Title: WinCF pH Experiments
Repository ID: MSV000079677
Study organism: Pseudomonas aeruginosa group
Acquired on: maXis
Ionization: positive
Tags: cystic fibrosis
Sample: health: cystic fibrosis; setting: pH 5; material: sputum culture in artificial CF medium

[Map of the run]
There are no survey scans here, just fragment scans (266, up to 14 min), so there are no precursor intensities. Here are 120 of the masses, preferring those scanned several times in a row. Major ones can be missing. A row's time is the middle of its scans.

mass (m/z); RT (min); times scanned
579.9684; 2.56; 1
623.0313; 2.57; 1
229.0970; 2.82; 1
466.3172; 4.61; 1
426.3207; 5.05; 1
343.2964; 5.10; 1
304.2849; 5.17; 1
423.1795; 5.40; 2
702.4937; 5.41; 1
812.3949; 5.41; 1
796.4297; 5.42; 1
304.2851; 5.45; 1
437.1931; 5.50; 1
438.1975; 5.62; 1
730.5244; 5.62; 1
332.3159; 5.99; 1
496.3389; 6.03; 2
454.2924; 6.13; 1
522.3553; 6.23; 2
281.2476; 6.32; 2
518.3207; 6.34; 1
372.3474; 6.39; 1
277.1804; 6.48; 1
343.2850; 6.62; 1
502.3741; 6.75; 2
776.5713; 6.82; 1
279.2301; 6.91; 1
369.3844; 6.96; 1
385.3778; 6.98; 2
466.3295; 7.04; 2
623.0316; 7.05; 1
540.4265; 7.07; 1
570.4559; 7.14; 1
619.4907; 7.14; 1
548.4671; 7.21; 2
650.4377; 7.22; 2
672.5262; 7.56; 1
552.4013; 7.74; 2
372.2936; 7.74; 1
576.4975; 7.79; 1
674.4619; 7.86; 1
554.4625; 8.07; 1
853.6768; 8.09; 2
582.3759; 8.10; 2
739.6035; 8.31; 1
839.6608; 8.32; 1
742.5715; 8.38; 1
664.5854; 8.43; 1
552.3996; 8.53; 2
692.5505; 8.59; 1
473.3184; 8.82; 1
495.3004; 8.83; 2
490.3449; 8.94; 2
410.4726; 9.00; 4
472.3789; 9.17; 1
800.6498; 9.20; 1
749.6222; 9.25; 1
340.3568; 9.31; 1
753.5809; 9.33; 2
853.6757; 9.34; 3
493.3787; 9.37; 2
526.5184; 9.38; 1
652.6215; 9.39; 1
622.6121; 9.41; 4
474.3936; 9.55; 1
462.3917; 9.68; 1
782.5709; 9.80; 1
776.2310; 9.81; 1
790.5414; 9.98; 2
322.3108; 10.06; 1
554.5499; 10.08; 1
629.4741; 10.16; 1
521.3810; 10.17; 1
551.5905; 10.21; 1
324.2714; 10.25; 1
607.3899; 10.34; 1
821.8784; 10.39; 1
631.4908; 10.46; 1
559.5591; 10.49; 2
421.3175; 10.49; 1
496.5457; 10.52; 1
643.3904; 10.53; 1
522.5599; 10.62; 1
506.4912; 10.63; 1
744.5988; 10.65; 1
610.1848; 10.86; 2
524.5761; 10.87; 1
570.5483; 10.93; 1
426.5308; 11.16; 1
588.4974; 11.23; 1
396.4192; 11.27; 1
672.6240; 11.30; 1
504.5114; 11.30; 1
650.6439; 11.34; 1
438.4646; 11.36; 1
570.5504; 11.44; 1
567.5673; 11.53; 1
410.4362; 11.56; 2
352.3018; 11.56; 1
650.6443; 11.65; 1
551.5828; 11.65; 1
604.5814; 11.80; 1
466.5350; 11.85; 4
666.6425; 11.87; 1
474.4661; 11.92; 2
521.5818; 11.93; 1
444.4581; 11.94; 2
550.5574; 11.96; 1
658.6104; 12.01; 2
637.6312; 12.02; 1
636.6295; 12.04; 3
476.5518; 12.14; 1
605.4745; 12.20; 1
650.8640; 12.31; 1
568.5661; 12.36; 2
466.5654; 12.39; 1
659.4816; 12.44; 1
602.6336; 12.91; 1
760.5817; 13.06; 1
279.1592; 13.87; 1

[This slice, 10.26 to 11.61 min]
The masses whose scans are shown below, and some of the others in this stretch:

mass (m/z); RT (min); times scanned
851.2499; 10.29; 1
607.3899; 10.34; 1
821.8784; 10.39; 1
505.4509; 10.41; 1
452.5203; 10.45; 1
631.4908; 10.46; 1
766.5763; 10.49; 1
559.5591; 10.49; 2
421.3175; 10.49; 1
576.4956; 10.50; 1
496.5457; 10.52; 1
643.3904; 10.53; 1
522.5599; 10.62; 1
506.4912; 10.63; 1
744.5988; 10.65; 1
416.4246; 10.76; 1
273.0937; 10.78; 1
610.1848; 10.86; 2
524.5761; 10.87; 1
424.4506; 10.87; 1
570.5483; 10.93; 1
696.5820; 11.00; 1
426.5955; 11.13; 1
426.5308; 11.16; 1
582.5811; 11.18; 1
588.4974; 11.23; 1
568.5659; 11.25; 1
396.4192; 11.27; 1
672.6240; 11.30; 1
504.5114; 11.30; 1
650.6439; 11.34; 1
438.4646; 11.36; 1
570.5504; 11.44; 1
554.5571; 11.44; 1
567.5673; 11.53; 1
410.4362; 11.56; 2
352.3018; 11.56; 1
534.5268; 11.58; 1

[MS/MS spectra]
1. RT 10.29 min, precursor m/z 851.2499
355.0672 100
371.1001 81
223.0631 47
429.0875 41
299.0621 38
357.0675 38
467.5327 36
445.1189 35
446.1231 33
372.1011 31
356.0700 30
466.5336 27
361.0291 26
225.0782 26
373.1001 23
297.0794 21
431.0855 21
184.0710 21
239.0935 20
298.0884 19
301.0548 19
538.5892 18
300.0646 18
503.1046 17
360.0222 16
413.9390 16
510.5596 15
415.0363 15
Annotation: Reads as siloxane background ion. (p = 0.95)

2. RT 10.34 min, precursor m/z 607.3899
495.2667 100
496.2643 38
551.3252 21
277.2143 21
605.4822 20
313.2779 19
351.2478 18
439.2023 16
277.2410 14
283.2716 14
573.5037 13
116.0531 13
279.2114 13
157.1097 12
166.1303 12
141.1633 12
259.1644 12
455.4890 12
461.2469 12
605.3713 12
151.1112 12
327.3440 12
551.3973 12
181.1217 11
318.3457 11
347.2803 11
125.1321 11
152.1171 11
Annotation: Losses from the precursor: C4H8 to 551.3252. By mass alone: 141.1633 C10H21+, 125.1321 C9H17+.

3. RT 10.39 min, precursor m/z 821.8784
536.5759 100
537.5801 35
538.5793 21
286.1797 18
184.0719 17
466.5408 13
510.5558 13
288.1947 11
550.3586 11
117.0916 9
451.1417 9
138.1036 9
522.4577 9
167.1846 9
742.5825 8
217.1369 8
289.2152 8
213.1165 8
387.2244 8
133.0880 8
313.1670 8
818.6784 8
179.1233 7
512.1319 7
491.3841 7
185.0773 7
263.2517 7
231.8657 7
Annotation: By mass alone: 117.0916 C6H13O2+.

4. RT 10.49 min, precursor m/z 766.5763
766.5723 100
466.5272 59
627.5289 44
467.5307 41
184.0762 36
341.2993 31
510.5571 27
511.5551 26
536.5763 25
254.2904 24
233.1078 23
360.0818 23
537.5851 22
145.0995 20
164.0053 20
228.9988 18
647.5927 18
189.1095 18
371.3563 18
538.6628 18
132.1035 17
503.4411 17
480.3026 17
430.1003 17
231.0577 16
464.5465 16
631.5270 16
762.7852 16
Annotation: Tentative composition C44H81NO7P+.

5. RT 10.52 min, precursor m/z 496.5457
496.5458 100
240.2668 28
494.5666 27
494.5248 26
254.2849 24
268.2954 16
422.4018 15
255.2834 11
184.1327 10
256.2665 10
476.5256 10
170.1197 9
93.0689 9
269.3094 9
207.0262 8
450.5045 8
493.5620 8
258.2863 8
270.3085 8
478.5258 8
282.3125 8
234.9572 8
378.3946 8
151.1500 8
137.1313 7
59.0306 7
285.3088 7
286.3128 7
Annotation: Tentative composition C33H70NO+.

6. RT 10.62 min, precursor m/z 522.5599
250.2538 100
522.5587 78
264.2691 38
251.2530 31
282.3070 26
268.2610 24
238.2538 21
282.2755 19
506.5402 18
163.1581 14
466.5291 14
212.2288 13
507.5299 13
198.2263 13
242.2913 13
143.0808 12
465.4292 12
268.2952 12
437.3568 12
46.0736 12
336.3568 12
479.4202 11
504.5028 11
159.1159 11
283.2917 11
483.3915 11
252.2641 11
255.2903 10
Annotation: By mass alone: 159.1159 C12H15+, 143.0808 C6H11N2O2+.

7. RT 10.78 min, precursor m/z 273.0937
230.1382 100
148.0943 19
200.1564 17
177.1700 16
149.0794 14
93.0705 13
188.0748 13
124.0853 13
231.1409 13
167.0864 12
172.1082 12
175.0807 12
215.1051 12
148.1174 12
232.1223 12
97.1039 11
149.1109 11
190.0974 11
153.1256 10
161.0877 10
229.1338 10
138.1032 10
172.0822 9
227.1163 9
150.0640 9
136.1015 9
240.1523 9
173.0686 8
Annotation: By mass alone: 167.0864 C13H11+, 93.0705 C7H9+.

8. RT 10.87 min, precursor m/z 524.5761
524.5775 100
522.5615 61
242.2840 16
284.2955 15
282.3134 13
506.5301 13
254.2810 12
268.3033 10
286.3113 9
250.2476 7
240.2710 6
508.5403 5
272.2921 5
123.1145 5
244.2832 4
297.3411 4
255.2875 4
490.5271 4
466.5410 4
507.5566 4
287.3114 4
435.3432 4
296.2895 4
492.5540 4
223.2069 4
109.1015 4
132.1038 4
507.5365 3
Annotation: Tentative composition C35H74NO+.

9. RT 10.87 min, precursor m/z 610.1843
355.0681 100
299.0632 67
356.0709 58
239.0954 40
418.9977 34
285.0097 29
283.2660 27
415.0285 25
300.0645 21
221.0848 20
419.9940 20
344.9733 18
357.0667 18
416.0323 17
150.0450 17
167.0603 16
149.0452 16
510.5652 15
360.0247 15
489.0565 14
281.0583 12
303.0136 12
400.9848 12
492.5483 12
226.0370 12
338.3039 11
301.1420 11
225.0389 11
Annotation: Reads as siloxane background ion. A better scan would help confirm this. (p = 0.93)

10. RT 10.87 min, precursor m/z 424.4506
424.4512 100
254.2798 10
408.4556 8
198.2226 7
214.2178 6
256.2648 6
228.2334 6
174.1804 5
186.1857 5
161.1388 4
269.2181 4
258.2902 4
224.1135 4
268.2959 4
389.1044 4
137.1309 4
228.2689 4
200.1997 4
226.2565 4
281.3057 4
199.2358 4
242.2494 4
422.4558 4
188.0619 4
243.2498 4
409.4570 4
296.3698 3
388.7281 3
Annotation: Tentative composition C28H58NO+. A better scan would help confirm this.

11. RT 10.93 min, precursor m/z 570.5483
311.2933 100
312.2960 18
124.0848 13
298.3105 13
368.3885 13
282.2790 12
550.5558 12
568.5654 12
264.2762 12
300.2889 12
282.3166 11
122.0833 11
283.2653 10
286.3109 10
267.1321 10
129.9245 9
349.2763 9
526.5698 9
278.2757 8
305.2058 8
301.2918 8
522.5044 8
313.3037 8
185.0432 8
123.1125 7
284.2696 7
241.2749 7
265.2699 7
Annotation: Tentative formulas, best first: C35H72NO4+ 0.20.

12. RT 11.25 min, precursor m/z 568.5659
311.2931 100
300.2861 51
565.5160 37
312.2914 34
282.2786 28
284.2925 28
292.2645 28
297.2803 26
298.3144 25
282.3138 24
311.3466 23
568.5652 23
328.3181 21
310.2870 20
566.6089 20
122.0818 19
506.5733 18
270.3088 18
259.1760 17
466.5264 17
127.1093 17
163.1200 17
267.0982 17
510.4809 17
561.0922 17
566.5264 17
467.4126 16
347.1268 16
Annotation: Tentative composition C36H74NO3+. Some main peaks are unassigned, so the spectrum may be mixed.

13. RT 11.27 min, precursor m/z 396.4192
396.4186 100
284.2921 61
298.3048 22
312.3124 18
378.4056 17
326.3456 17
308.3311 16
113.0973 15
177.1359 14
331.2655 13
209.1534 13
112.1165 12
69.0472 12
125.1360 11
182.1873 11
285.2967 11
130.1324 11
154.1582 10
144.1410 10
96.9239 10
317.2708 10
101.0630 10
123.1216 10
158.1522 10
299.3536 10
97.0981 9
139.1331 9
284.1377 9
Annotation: Tentative composition C26H54NO+.

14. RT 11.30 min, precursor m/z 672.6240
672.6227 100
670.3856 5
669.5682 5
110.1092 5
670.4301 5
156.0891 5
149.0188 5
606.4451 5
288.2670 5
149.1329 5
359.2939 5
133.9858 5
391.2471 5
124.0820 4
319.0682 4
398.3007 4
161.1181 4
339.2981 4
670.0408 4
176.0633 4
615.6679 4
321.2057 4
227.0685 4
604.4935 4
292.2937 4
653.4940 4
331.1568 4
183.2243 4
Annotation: Tentative composition C42H83NNaO3+. This ion alone may not settle the call.

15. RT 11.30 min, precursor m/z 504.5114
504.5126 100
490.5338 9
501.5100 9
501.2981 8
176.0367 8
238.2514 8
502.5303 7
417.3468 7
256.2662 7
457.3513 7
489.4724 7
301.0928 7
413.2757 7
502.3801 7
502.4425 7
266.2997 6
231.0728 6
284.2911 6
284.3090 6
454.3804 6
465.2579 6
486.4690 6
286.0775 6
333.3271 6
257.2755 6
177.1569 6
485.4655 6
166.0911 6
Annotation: Tentative composition C32H67NNaO+. This ion alone may not settle the call.

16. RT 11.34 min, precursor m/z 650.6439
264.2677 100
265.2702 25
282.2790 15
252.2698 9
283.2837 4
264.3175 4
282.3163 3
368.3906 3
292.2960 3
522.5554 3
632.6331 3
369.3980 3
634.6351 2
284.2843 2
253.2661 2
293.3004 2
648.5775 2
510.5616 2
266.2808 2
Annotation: Lipid: Cer 18:1;O2/24:0 (C42H83NO3, [M+H]+).
Peak formulas, by exact mass:
  m/z 282.2790 C18H36NO+
  m/z 264.2677 C18H34N+
  m/z 252.2698 C17H34N+

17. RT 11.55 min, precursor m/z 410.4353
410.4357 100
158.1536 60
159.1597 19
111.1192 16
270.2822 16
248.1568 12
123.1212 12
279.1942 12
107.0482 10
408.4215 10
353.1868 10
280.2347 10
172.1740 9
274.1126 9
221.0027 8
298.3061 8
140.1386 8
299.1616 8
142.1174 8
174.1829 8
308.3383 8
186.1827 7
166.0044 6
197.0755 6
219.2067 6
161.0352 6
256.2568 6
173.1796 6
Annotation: Tentative composition C27H56NO+.

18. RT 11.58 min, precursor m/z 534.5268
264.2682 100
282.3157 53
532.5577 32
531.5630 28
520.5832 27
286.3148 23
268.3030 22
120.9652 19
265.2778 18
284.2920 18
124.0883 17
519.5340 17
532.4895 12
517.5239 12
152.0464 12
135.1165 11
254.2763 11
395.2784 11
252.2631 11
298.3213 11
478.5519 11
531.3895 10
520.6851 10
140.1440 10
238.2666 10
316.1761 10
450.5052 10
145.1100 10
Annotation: Lipid: Cer 18:1;O2/17:0 (C35H69NO3, [M+H-H2O]+).
Peak formulas, by exact mass:
  m/z 450.5052 C31H64N+ (loss of C4H4O2)
  m/z 282.3157 C19H40N+
  m/z 264.2682 C18H34N+
  m/z 140.1440 C9H18N+
  m/z 135.1165 C10H15+

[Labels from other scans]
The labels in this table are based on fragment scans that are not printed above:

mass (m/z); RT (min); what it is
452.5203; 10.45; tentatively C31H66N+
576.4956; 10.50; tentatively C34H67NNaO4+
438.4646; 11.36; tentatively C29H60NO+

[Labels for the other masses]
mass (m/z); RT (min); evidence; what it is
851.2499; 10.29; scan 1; probably a siloxane background ion
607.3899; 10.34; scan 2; not assigned
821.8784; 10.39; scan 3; not assigned
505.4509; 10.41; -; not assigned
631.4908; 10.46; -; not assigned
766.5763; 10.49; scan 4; tentatively C44H81NO7P+
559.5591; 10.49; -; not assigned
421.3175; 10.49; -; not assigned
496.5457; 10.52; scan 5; tentatively C33H70NO+
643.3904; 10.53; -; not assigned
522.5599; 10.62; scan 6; not assigned
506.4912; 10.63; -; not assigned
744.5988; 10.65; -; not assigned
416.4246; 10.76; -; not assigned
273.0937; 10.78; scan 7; not assigned
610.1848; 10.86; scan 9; probably a siloxane background ion
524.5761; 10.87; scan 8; tentatively C35H74NO+
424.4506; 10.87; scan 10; tentatively C28H58NO+
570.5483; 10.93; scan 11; not assigned
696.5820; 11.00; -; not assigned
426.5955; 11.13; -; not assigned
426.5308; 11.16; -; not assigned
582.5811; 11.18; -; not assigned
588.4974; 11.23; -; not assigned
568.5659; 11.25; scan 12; tentatively C36H74NO3+ (the spectrum may be mixed)
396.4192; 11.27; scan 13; tentatively C26H54NO+
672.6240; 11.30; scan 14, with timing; probably [M+Na]+ of the molecule that gives 650.6439 (Cer 18:1;O2/24:0)
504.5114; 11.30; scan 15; tentatively C32H67NNaO+
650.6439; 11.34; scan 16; Cer 18:1;O2/24:0, C42H83NO3 [M+H]+
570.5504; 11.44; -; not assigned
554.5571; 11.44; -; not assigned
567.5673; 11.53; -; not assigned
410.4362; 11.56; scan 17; tentatively C27H56NO+
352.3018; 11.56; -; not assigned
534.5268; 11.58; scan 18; Cer 18:1;O2/17:0, C35H69NO3 [M+H-H2O]+

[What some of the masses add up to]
- At 11.34 min, 2 masses probably come from one molecule, Cer 18:1;O2/24:0 (C42H83NO3): 650.6439 [M+H]+ and 672.6240 [M+Na]+.